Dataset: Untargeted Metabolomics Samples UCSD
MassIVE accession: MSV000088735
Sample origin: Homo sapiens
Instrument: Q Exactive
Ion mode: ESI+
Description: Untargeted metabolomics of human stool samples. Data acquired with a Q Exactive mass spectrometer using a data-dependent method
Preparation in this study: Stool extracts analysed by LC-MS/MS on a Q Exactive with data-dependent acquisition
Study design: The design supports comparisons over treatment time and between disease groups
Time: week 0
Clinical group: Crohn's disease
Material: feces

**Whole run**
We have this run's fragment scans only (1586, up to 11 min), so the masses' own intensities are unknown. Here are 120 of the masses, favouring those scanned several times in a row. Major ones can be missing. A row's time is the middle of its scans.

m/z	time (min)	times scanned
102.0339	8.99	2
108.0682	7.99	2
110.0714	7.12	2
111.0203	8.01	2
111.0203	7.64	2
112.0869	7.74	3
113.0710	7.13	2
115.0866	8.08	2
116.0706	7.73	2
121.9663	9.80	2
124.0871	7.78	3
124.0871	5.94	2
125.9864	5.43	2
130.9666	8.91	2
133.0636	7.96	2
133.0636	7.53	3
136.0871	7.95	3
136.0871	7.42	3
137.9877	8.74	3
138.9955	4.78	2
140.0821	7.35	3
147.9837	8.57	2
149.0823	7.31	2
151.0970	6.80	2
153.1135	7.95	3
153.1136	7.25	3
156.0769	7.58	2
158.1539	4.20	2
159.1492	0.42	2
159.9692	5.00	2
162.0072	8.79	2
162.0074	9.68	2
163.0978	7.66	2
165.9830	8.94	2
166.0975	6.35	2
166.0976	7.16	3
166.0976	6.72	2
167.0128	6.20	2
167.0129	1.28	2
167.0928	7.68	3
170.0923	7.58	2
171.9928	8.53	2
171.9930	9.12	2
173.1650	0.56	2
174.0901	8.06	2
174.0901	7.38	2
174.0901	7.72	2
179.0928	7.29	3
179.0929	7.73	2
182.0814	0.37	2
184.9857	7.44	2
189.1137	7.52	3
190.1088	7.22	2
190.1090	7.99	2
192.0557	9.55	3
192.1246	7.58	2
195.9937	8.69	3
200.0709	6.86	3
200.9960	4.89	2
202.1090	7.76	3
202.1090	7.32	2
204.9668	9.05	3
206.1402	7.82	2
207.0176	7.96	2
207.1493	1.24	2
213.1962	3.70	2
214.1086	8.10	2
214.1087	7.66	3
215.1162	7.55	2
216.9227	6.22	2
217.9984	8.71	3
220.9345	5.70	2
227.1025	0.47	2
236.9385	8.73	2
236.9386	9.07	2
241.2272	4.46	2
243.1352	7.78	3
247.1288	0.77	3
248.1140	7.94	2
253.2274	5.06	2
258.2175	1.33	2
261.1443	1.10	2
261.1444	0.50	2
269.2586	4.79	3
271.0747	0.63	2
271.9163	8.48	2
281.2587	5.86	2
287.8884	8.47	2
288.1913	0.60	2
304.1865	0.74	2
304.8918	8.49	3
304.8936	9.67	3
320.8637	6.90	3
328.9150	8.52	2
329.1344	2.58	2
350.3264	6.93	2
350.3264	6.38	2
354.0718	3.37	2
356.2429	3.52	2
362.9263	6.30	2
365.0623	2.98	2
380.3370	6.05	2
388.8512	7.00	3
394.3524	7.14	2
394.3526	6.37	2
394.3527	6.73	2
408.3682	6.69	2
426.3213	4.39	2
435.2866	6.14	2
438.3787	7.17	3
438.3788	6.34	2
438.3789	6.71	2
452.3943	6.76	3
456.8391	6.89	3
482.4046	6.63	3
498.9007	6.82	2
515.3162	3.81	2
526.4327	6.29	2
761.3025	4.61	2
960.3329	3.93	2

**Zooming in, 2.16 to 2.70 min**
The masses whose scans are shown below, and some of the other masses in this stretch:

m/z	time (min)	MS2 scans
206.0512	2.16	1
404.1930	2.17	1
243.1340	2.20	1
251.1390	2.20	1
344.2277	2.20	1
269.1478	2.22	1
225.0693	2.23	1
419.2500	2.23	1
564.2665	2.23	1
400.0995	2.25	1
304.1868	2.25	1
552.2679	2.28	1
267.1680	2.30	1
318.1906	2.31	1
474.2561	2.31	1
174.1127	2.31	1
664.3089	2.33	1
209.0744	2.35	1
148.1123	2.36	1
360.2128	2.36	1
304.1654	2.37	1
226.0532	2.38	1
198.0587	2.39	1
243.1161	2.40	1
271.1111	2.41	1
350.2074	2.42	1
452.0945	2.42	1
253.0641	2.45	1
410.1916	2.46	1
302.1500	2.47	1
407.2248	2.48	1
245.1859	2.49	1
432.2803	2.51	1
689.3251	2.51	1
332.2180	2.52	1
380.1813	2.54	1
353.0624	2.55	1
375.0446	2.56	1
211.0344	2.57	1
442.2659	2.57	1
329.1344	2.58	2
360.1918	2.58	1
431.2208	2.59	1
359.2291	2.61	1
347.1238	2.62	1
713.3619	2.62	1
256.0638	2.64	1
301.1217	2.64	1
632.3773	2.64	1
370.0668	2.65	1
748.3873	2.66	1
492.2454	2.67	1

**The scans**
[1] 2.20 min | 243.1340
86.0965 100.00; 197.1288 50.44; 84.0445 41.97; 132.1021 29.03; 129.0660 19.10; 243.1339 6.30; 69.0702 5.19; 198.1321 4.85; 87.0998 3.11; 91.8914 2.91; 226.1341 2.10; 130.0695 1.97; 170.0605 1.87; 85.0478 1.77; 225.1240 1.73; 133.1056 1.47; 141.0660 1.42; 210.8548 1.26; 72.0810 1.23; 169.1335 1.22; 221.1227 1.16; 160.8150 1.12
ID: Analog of Pyroglutamylvaline (CC(C)C(NC(=O)C1CCC(=O)N1)C(=O)O); mass difference +14.0157, +CH2. Ion C11H19N2O4+, neutral C11H18N2O4. Probably one more CH2 (methylated form or homolog); the site is not known. The formula is firmer than the structure.
Assigned peaks:
m/z 243.1339 C11H19N2O4+ (precursor)
m/z 225.1240 C11H17N2O3+ (loss of H2O)
m/z 197.1288 C10H17N2O2+ (loss of CH2O2)
m/z 169.1335 C9H17N2O+ (loss of C2H2O3)
m/z 132.1021 C6H14NO2+
m/z 129.0660 C5H9N2O2+
m/z 86.0965 C5H12N+
m/z 84.0445 C4H6NO+
m/z 72.0810 C4H10N+
m/z 69.0702 C5H9+

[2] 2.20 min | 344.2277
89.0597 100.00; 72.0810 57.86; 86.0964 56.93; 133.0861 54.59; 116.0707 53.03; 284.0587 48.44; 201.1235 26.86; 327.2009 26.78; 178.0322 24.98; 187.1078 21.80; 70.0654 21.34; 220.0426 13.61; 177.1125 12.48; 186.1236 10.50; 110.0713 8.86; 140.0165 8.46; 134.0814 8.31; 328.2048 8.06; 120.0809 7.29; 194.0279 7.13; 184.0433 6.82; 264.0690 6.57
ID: Composition C14H34NO8+; not identified further. (p = 1.00). Likely class: Organooxygen compounds.
Assigned peaks:
m/z 327.2009 C14H31O8+ (loss of NH3)
m/z 177.1125 C8H17O4+
m/z 133.0861 C6H13O3+
m/z 89.0597 C4H9O2+

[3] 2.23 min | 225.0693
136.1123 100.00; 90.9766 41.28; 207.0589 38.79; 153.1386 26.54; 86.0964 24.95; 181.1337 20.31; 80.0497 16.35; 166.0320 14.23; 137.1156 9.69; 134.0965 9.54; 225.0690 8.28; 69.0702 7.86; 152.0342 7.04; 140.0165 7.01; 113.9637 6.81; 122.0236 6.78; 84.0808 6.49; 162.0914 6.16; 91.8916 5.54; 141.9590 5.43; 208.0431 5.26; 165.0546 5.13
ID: Tentative composition C10H13N2O2S+. Another ion of the same compound would help confirm this. Much of the strong signal is not assigned to this ion.

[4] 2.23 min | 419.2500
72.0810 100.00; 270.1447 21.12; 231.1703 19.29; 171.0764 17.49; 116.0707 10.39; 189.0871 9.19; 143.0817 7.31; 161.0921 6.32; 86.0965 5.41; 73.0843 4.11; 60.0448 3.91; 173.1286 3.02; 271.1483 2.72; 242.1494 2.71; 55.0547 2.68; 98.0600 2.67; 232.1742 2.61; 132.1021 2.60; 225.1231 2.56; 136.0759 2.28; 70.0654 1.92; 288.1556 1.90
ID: Ion C18H35N4O7+, likely [M+H]+ of C18H34N4O7; structure open. (p = 0.98). Likely class: Carboxylic acids and derivatives.
Assigned peaks:
m/z 270.1447 C12H20N3O4+
m/z 231.1703 C11H23N2O3+
m/z 189.0871 C7H13N2O4+
m/z 171.0764 C7H11N2O3+
m/z 161.0921 C6H13N2O3+
m/z 143.0817 C6H11N2O2+
m/z 116.0707 C5H10NO2+
m/z 86.0965 C5H12N+
m/z 72.0810 C4H10N+
Structure candidates for C18H34N4O7 [M+H]+, most likely first:
CC(C)CC(NC(=O)C(NC(=O)C(NC(=O)C(N)CO)C(C)O)C(C)C)C(=O)O, p=22%
CCC(C)C(NC(=O)C(NC(=O)C(NC(=O)C(N)CO)C(C)O)C(C)C)C(=O)O (in silico), p=3%
other, p=75%

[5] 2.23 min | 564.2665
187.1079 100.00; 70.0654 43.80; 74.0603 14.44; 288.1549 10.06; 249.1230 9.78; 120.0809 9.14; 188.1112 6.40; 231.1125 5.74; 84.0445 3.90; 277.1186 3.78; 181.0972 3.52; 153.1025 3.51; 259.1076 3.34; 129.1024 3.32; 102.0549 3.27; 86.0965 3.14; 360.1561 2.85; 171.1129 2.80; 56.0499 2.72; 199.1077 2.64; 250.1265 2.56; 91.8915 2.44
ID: Composition C26H38N5O9+; not identified further. (p = 1.00). Likely class: Polypeptides.
Assigned peaks:
m/z 288.1549 C12H22N3O5+
m/z 249.1230 C13H17N2O3+
m/z 231.1125 C13H15N2O2+
m/z 187.1079 C8H15N2O3+
m/z 120.0809 C8H10N+
m/z 74.0603 C3H8NO+
m/z 70.0654 C4H8N+

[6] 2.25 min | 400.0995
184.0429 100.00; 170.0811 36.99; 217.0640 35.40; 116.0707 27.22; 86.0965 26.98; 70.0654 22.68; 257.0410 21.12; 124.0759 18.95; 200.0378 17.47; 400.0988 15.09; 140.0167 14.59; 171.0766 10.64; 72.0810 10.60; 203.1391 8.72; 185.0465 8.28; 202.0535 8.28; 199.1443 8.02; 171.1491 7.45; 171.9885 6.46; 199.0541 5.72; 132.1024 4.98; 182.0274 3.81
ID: Ion C16H22N3O5S2+, likely [M+H]+ of C16H21N3O5S2; structure open. (p = 0.79).
Assigned peaks:
m/z 400.0988 C16H22N3O5S2+ (precursor)
m/z 257.0410 C10H13N2O2S2+
m/z 202.0535 C8H12NO3S+
m/z 200.0378 C8H10NO3S+
m/z 199.1443 C10H19N2O2+
m/z 184.0429 C8H10NO2S+
m/z 171.9885 C6H6NOS2+
m/z 171.0766 C7H11N2O3+
m/z 170.0811 C8H12NO3+
m/z 140.0167 C6H6NOS+
m/z 132.1024 C6H14NO2+
m/z 124.0759 C7H10NO+
m/z 116.0707 C5H10NO2+
m/z 86.0965 C5H12N+
m/z 72.0810 C4H10N+
m/z 70.0654 C4H8N+

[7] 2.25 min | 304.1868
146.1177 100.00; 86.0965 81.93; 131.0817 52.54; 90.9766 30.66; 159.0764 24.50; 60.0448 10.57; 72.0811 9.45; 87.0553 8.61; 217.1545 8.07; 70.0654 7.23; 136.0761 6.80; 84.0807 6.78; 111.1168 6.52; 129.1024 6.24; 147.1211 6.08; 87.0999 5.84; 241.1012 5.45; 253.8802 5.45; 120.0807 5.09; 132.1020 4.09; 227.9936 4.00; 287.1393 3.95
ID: Ion C13H26N3O5+, likely [M+H]+ of C13H25N3O5; structure open. (p = 0.97). Likely class: Polypeptides.
Assigned peaks:
m/z 217.1545 C10H21N2O3+ (loss of C3H5NO2)
m/z 159.0764 C6H11N2O3+
m/z 146.1177 C7H16NO2+
m/z 136.0761 C8H10NO+
m/z 132.1020 C6H14NO2+
m/z 131.0817 C5H11N2O2+
m/z 129.1024 C6H13N2O+
m/z 120.0807 C8H10N+
m/z 111.1168 C8H15+
m/z 87.0553 C3H7N2O+
m/z 86.0965 C5H12N+
m/z 84.0807 C5H10N+
m/z 72.0811 C4H10N+
m/z 70.0654 C4H8N+
m/z 60.0448 C2H6NO+

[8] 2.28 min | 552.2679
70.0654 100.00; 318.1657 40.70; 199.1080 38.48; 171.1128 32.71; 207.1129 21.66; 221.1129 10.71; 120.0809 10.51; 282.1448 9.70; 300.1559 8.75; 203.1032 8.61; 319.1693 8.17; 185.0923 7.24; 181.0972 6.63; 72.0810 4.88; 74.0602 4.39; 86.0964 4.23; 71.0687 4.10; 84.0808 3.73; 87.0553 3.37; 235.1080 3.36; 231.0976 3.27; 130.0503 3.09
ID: Ion C25H38N5O9+, likely [M+H]+ of C25H37N5O9; structure open. (p = 0.96). Likely class: Polypeptides.
Assigned peaks:
m/z 318.1657 C13H24N3O6+
m/z 300.1559 C13H22N3O5+
m/z 282.1448 C13H20N3O4+
m/z 221.1129 C8H17N2O5+
m/z 207.1129 C11H15N2O2+
m/z 203.1032 C8H15N2O4+
m/z 199.1080 C9H15N2O3+
m/z 185.0923 C8H13N2O3+
m/z 181.0972 C9H13N2O2+
m/z 171.1128 C8H15N2O2+
m/z 120.0809 C8H10N+
m/z 86.0964 C5H12N+
m/z 74.0602 C3H8NO+
m/z 72.0810 C4H10N+
m/z 70.0654 C4H8N+
Structure candidates for C25H37N5O9 [M+H]+, most likely first:
CC(O)C(NC(=O)C(NC(=O)C1CCCN1C(=O)C(Cc1ccccc1)NC(=O)C(N)CO)C(C)O)C(=O)O (in silico), p=20%
other, p=80%

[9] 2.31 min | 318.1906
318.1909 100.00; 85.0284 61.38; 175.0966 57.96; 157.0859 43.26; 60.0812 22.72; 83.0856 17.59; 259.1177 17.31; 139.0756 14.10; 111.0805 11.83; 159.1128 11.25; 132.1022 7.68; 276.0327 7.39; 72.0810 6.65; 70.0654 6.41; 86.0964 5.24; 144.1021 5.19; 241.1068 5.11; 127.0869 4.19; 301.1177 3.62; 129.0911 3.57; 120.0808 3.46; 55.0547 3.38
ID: Lipid: CAR 8:1;O2 (C15H27NO6, [M+H]+). Only the carbons, unsaturation and extra oxygens of the chain are known.
Assigned peaks:
m/z 318.1909 C15H28NO6+ (precursor)
m/z 259.1177 C12H19O6+ (loss of C3H9N)
m/z 241.1068 C12H17O5+
m/z 175.0966 C8H15O4+
m/z 157.0859 C8H13O3+
m/z 144.1021 C7H14NO2+
m/z 139.0756 C8H11O2+
m/z 132.1022 C6H14NO2+
m/z 129.0911 C7H13O2+
m/z 120.0808 C8H10N+
m/z 111.0805 C7H11O+
m/z 86.0964 C5H12N+
m/z 85.0284 C4H5O2+
m/z 83.0856 C6H11+
m/z 72.0810 C4H10N+
m/z 70.0654 C4H8N+
m/z 60.0812 C3H10N+
m/z 55.0547 C4H7+

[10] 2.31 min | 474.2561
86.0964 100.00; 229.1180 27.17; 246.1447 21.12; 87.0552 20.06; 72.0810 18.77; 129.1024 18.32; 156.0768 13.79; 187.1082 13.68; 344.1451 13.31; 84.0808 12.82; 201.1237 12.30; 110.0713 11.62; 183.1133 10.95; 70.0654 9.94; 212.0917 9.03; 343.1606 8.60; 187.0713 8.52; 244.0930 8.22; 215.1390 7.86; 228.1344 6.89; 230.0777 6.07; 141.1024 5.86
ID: Ion C20H36N5O8+, likely [M+H]+ of C20H35N5O8; structure open. (p = 0.96).
Assigned peaks:
m/z 344.1451 C14H22N3O7+
m/z 343.1606 C14H23N4O6+
m/z 246.1447 C10H20N3O4+
m/z 244.0930 C9H14N3O5+
m/z 230.0777 C8H12N3O5+
m/z 229.1180 C10H17N2O4+
m/z 228.1344 C10H18N3O3+
m/z 215.1390 C10H19N2O3+
m/z 212.0917 C10H14NO4+
m/z 201.1237 C9H17N2O3+
m/z 187.1082 C8H15N2O3+
m/z 187.0713 C7H11N2O4+
m/z 183.1133 C9H15N2O2+
m/z 156.0768 C6H10N3O2+
m/z 141.1024 C7H13N2O+
m/z 129.1024 C6H13N2O+
m/z 110.0713 C5H8N3+
m/z 87.0552 C3H7N2O+
m/z 86.0964 C5H12N+
m/z 84.0808 C5H10N+
m/z 72.0810 C4H10N+
m/z 70.0654 C4H8N+

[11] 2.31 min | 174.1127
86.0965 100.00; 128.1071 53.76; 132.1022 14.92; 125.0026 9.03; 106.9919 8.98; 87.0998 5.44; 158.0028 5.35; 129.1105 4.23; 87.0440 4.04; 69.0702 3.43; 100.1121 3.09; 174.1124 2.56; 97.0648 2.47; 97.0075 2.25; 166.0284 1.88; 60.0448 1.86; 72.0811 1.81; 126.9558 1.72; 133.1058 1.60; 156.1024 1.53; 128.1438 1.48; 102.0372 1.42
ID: Ion C8H16NO3+, likely [M+H]+ of C8H15NO3; structure open. (p = 0.99). Likely class: Carboxylic acids and derivatives.
Assigned peaks:
m/z 174.1124 C8H16NO3+ (precursor)
m/z 132.1022 C6H14NO2+ (loss of C2H2O)
m/z 128.1071 C7H14NO+ (loss of CH2O2)
m/z 87.0440 C4H7O2+ (loss of C4H9NO)
m/z 86.0965 C5H12N+ (loss of C3H4O3)
Structure candidates for C8H15NO3 [M+H]+, most likely first:
N-acetyl-l-leucine, CC(=O)NC(CC(C)C)C(=O)O, p=45%
N-Acetyl-allo-isoleucine, CCC(C)C(NC(C)=O)C(=O)O, p=7%
N-acetyl-d-norleucine, CCCCC(NC(C)=O)C(=O)O, p=6%
other, p=42%

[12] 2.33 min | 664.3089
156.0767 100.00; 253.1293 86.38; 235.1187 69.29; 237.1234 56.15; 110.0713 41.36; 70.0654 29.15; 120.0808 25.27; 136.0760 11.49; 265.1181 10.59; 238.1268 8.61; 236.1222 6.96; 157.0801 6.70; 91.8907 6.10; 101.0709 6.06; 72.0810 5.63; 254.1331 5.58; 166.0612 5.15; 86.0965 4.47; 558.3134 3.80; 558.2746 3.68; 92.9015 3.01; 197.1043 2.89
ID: Ion C33H42N7O8+, likely [M+H]+ of C33H41N7O8; structure open. (p = 0.98). Likely class: Polypeptides.
Assigned peaks:
m/z 265.1181 C13H17N2O4+
m/z 237.1234 C12H17N2O3+
m/z 166.0612 C7H8N3O2+
m/z 156.0767 C6H10N3O2+
m/z 136.0760 C8H10NO+
m/z 120.0808 C8H10N+
m/z 110.0713 C5H8N3+
m/z 101.0709 C4H9N2O+
m/z 86.0965 C5H12N+
m/z 72.0810 C4H10N+
m/z 70.0654 C4H8N+
Structure candidates for C33H41N7O8 [M+H]+, most likely first:
CC(O)C(N)C(=O)NC(Cc1ccc(O)cc1)C(=O)NC(Cc1ccccc1)C(=O)N1CCCC1C(=O)NC(Cc1cnc[nH]1)C(=O)O (in silico), p=21%
other, p=79%

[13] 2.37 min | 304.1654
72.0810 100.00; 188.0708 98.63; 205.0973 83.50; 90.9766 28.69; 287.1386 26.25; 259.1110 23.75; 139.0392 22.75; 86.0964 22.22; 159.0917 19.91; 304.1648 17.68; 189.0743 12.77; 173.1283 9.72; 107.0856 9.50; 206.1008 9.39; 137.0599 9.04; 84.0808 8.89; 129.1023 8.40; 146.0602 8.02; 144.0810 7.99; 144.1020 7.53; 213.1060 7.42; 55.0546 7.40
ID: Level 3: C16H21N3O3 | [M+H]+ | Val-trp or isomer | CC(C)C(N)C(=O)NC(Cc1c[nH]c2ccccc12)C(=O)O.
Assigned peaks:
m/z 304.1648 C16H22N3O3+ (precursor)
m/z 287.1386 C16H19N2O3+ (loss of NH3)
m/z 205.0973 C11H13N2O2+ (loss of C5H9NO)
m/z 188.0708 C11H10NO2+
m/z 173.1283 C8H17N2O2+
m/z 159.0917 C10H11N2+
m/z 146.0602 C9H8NO+
m/z 144.1020 C7H14NO2+
m/z 144.0810 C10H10N+
m/z 129.1023 C6H13N2O+
m/z 86.0964 C5H12N+
m/z 84.0808 C5H10N+
m/z 72.0810 C4H10N+
m/z 55.0546 C4H7+

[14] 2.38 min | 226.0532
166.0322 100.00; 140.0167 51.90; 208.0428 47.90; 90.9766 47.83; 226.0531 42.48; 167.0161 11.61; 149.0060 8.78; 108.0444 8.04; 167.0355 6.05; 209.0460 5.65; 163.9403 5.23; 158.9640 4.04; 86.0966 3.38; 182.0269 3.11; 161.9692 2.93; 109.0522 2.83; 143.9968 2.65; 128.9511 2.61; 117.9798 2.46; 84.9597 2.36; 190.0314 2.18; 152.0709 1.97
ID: Tentative composition C10H12NO3S+. (p = 0.55).
Assigned peaks:
m/z 226.0531 C10H12NO3S+ (precursor)
m/z 208.0428 C10H10NO2S+ (loss of H2O)
m/z 167.0161 C8H7O2S+ (loss of C2H5NO)
m/z 166.0322 C8H8NOS+ (loss of C2H4O2)
m/z 149.0060 C8H5OS+ (loss of C2H7NO2)
m/z 140.0167 C6H6NOS+ (loss of C4H6O2)
m/z 108.0444 C6H6NO+

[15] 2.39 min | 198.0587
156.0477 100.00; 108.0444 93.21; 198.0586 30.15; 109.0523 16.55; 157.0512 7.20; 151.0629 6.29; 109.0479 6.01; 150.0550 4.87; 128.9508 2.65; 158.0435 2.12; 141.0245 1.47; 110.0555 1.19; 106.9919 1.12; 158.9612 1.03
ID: Composition C9H12NO2S+; not identified further. (p = 1.00).
Assigned peaks:
m/z 198.0586 C9H12NO2S+ (precursor)
m/z 156.0477 C7H10NOS+ (loss of C2H2O)
m/z 150.0550 C8H8NO2+ (loss of CH4S)
m/z 109.0523 C6H7NO+•
m/z 108.0444 C6H6NO+ (loss of C3H6OS)

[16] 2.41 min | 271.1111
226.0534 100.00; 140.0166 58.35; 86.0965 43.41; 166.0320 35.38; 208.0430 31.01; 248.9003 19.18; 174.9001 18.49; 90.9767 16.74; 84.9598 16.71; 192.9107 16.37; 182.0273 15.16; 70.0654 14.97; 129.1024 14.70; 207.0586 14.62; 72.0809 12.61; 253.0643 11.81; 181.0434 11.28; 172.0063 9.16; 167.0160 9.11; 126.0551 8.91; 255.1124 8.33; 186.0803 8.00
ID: Ion C12H19N2O3S+, likely [M+H]+ of C12H18N2O3S; structure open. (p = 0.80).
Assigned peaks:
m/z 226.0534 C10H12NO3S+ (loss of C2H7N)
m/z 208.0430 C10H10NO2S+
m/z 207.0586 C10H11N2OS+
m/z 182.0273 C8H8NO2S+ (loss of C4H11NO)
m/z 181.0434 C8H9N2OS+ (loss of C4H10O2)
m/z 172.0063 C6H6NO3S+ (loss of C6H13N)
m/z 167.0160 C8H7O2S+
m/z 166.0320 C8H8NOS+
m/z 140.0166 C6H6NOS+
m/z 129.1024 C6H13N2O+
m/z 126.0551 C6H8NO2+
m/z 86.0965 C5H12N+
m/z 72.0809 C4H10N+
m/z 70.0654 C4H8N+
Structure candidates for C12H18N2O3S [M+H]+, most likely first:
CCCNC(C)C(=O)Nc1c(C)csc1C(=O)O, p=10%
other, p=90%

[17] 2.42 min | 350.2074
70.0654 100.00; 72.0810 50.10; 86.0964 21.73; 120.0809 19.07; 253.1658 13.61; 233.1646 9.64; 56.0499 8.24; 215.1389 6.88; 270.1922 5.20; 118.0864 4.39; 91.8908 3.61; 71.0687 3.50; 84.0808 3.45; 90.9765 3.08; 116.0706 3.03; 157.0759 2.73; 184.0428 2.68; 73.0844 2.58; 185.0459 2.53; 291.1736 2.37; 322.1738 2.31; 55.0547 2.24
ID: Ion C18H28N3O4+, likely [M+H]+ of C18H27N3O4; structure open. (p = 0.90).
Assigned peaks:
m/z 233.1646 C14H21N2O+
m/z 215.1389 C10H19N2O3+
m/z 120.0809 C8H10N+
m/z 118.0864 C5H12NO2+
m/z 86.0964 C5H12N+
m/z 72.0810 C4H10N+
m/z 70.0654 C4H8N+
m/z 56.0499 C3H6N+

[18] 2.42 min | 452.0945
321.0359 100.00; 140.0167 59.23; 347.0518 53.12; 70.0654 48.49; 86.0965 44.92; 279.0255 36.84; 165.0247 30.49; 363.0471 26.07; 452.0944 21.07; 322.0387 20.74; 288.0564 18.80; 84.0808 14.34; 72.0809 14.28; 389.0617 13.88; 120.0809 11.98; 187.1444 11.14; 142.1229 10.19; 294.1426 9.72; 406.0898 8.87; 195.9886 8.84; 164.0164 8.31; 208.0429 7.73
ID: Best formula C19H21N3O6S2 as [M+H]+; not identified further.
Assigned peaks:
m/z 452.0944 C19H22N3O6S2+ (precursor)
m/z 406.0898 C18H20N3O4S2+ (loss of CH2O2)
m/z 389.0617 C18H17N2O4S2+ (loss of CH5NO2)
m/z 363.0471 C16H15N2O4S2+ (loss of C3H7NO2)
m/z 347.0518 C16H15N2O3S2+
m/z 321.0359 C14H13N2O3S2+
m/z 279.0255 C12H11N2O2S2+
m/z 208.0429 C10H10NO2S+
m/z 165.0247 C8H7NOS+•
m/z 164.0164 C8H6NOS+
m/z 142.1229 C8H16NO+
m/z 140.0167 C6H6NOS+
m/z 120.0809 C8H10N+
m/z 86.0965 C5H12N+
m/z 84.0808 C5H10N+
m/z 72.0809 C4H10N+
m/z 70.0654 C4H8N+

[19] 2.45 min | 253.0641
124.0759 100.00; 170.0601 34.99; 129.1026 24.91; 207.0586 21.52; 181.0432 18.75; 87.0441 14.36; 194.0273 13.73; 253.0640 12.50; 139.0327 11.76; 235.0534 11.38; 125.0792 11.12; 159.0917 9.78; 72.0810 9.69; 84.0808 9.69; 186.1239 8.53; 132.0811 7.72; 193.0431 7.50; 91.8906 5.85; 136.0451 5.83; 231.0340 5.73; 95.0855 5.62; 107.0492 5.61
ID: Ion C11H13N2O3S+, likely [M+H]+ of C11H12N2O3S; structure open. (p = 0.81).
Assigned peaks:
m/z 253.0640 C11H13N2O3S+ (precursor)
m/z 235.0534 C11H11N2O2S+ (loss of H2O)
m/z 207.0586 C10H11N2OS+ (loss of CH2O2)
m/z 194.0273 C9H8NO2S+ (loss of C2H5NO)
m/z 193.0431 C9H9N2OS+ (loss of C2H4O2)
m/z 181.0432 C8H9N2OS+ (loss of C3H4O2)
m/z 170.0601 C11H8NO+
m/z 159.0917 C10H11N2+ (loss of CH2O3S)
m/z 139.0327 C6H7N2S+
m/z 132.0811 C9H10N+
m/z 124.0759 C7H10NO+
m/z 107.0492 C7H7O+
m/z 95.0855 C7H11+
m/z 87.0441 C4H7O2+
m/z 84.0808 C5H10N+

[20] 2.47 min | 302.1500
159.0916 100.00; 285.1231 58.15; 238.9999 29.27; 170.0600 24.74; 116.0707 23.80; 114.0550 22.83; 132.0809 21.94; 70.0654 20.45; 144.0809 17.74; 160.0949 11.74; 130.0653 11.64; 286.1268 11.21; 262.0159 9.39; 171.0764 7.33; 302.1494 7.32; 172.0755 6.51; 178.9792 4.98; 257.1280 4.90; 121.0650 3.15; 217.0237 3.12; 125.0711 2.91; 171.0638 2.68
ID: Tentative: trp-pro (C16H19N3O3, [M+H]+), NC(Cc1c[nH]c2ccccc12)C(=O)N1CCCC1C(=O)O, or a close isomer. Compound class: Organic acids and derivatives > Carboxylic acids and derivatives.
Assigned peaks:
m/z 302.1494 C16H20N3O3+ (precursor)
m/z 285.1231 C16H17N2O3+ (loss of NH3)
m/z 257.1280 C15H17N2O2+ (loss of CH3NO)
m/z 170.0600 C11H8NO+
m/z 159.0916 C10H11N2+
m/z 144.0809 C10H10N+
m/z 132.0809 C9H10N+

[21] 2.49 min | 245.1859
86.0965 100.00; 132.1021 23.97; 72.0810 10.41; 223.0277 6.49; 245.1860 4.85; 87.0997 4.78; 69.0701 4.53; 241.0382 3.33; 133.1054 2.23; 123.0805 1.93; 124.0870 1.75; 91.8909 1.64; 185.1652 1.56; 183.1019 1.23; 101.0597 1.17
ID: Neutral formula C12H24N2O3 ([M+H]+); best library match H-Leu-Ile-OH, SMILES CCC(C)C(NC(=O)C(N)CC(C)C)C(=O)O. A positional isomer or stereoisomer could give the same spectrum. Class: Carboxylic acids and derivatives.
Assigned peaks:
m/z 245.1860 C12H25N2O3+ (precursor)
m/z 185.1652 C10H21N2O+ (loss of C2H4O2)
m/z 132.1021 C6H14NO2+
m/z 86.0965 C5H12N+
m/z 72.0810 C4H10N+
m/z 69.0701 C5H9+

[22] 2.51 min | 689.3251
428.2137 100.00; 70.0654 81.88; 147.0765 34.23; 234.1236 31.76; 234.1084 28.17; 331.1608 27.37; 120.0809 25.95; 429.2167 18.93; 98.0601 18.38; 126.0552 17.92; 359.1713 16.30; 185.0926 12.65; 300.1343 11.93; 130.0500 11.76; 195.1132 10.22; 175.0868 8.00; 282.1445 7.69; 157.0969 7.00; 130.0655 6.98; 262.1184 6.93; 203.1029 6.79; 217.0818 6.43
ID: Ion C31H45N8O10+, likely [M+H]+ of C31H44N8O10; structure open. (p = 0.97).
Assigned peaks:
m/z 428.2137 C18H30N5O7+
m/z 300.1343 C16H18N3O3+
m/z 282.1445 C13H20N3O4+
m/z 262.1184 C13H16N3O3+
m/z 234.1236 C12H16N3O2+
m/z 234.1084 C8H16N3O5+
m/z 217.0818 C8H13N2O5+
m/z 203.1029 C8H15N2O4+
m/z 195.1132 C10H15N2O2+
m/z 185.0926 C8H13N2O3+
m/z 175.0868 C10H11N2O+
m/z 157.0969 C7H13N2O2+
m/z 147.0765 C5H11N2O3+
m/z 130.0655 C9H8N+
m/z 130.0500 C5H8NO3+
m/z 126.0552 C6H8NO2+
m/z 120.0809 C8H10N+
m/z 98.0601 C5H8NO+
m/z 70.0654 C4H8N+

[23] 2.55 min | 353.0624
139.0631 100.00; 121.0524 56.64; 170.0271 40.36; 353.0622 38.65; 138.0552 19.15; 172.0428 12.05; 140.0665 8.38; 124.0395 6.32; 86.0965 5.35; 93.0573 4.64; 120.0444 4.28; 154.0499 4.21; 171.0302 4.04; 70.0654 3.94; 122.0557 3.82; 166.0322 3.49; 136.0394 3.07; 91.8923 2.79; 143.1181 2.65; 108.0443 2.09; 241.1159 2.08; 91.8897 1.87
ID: Ranked ion formulas (unconfirmed): C15H17N2O4S2+ 0.80. Top candidate: [M+H]+ of C15H16N2O4S2. If C15H17N2O4S2+: fragments: 172.0428 C7H10NO2S+, 170.0271 C7H8NO2S+, 154.0499 C7H8NO3+, 138.0552 C7H8NO2+, 124.0395 C6H6NO2+, 120.0444 C7H6NO+, 86.0965 C5H12N+.

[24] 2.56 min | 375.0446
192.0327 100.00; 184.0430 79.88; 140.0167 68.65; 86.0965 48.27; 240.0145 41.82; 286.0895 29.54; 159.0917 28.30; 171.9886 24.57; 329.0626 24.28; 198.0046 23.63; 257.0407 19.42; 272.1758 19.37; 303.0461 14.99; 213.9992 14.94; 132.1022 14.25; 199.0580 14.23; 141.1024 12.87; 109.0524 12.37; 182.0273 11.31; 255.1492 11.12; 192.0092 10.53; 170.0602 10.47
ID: By mass alone: 159.0917 C10H11N2+, 141.1024 C7H13N2O+, 132.1022 C6H14NO2+, 86.0965 C5H12N+.

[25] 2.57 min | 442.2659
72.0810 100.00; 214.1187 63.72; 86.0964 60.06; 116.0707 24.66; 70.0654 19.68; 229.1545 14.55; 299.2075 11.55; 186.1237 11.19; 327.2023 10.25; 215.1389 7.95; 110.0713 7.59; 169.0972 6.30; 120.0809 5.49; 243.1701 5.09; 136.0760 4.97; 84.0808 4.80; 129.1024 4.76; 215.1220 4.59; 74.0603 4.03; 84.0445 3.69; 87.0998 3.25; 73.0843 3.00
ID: Ion C20H36N5O6+, likely [M+H]+ of C20H35N5O6; structure open. (p = 0.99).
Assigned peaks:
m/z 327.2023 C15H27N4O4+
m/z 299.2075 C14H27N4O3+
m/z 243.1701 C12H23N2O3+
m/z 229.1545 C11H21N2O3+
m/z 215.1389 C10H19N2O3+
m/z 214.1187 C9H16N3O3+
m/z 186.1237 C8H16N3O2+
m/z 169.0972 C8H13N2O2+
m/z 136.0760 C8H10NO+
m/z 129.1024 C6H13N2O+
m/z 120.0809 C8H10N+
m/z 116.0707 C5H10NO2+
m/z 110.0713 C5H8N3+
m/z 86.0964 C5H12N+
m/z 84.0808 C5H10N+
m/z 74.0603 C3H8NO+
m/z 72.0810 C4H10N+
m/z 70.0654 C4H8N+

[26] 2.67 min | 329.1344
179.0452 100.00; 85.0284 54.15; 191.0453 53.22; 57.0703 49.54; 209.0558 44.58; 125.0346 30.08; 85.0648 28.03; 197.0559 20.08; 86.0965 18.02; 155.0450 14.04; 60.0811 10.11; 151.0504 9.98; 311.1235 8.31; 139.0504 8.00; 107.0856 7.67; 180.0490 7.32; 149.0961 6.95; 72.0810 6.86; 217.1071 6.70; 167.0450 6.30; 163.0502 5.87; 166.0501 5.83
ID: Ion C14H21N2O7+, likely [M+H]+ of C14H20N2O7; structure open. (p = 0.95).
Assigned peaks:
m/z 311.1235 C14H19N2O6+ (loss of H2O)
m/z 217.1071 C10H17O5+
m/z 209.0558 C9H9N2O4+
m/z 197.0559 C8H9N2O4+
m/z 179.0452 C8H7N2O3+
m/z 167.0450 C7H7N2O3+
m/z 166.0501 C8H8NO3+
m/z 163.0502 C8H7N2O2+
m/z 155.0450 C6H7N2O3+
m/z 151.0504 C7H7N2O2+
m/z 149.0961 C10H13O+
m/z 139.0504 C6H7N2O2+
m/z 125.0346 C5H5N2O2+
m/z 107.0856 C8H11+
m/z 86.0965 C5H12N+
m/z 85.0648 C5H9O+
m/z 85.0284 C4H5O2+
m/z 72.0810 C4H10N+
m/z 60.0811 C3H10N+
m/z 57.0703 C4H9+

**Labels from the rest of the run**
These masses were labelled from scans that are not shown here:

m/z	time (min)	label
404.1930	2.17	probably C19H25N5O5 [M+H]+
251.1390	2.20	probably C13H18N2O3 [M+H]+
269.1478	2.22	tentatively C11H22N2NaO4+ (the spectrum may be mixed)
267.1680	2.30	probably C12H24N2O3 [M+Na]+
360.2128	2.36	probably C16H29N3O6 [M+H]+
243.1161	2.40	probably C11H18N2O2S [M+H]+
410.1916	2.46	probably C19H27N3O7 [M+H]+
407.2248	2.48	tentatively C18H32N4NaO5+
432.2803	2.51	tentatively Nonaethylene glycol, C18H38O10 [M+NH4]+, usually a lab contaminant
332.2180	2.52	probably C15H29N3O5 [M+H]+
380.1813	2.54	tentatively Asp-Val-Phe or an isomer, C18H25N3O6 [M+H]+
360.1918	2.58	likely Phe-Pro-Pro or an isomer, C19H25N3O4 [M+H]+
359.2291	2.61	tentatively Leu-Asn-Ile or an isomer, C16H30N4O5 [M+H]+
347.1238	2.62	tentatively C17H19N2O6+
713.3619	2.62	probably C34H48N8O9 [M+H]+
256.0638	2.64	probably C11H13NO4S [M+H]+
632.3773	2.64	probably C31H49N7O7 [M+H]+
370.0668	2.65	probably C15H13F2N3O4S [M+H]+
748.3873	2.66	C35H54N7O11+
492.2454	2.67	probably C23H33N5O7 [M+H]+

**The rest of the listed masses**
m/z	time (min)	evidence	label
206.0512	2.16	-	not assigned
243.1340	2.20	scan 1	C11H19N2O4+
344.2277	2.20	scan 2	C14H34NO8+
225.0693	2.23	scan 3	tentatively C10H13N2O2S+ (the spectrum may be mixed)
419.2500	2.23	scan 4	probably C18H34N4O7 [M+H]+
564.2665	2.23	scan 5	C26H38N5O9+
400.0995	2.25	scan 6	probably C16H21N3O5S2 [M+H]+
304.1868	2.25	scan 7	probably C13H25N3O5 [M+H]+
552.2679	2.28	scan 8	probably C25H37N5O9 [M+H]+
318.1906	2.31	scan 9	CAR 8:1;O2, C15H27NO6 [M+H]+
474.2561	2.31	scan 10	probably C20H35N5O8 [M+H]+
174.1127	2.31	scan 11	probably C8H15NO3 [M+H]+
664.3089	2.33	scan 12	probably C33H41N7O8 [M+H]+
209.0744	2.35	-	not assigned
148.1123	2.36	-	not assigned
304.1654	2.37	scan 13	tentatively Val-trp or an isomer, C16H21N3O3 [M+H]+
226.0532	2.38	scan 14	tentatively C10H12NO3S+
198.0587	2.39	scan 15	C9H12NO2S+
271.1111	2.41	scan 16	probably C12H18N2O3S [M+H]+
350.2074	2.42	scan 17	probably C18H27N3O4 [M+H]+
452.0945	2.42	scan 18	probably C19H21N3O6S2 [M+H]+
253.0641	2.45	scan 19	probably C11H12N2O3S [M+H]+
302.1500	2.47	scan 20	tentatively trp-pro or an isomer, C16H19N3O3 [M+H]+
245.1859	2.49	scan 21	putatively H-Leu-Ile-OH or an isomer, C12H24N2O3 [M+H]+
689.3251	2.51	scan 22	probably C31H44N8O10 [M+H]+
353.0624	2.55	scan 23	not assigned
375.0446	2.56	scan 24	not assigned
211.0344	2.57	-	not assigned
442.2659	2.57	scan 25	probably C20H35N5O6 [M+H]+
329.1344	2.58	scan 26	probably C14H20N2O7 [M+H]+
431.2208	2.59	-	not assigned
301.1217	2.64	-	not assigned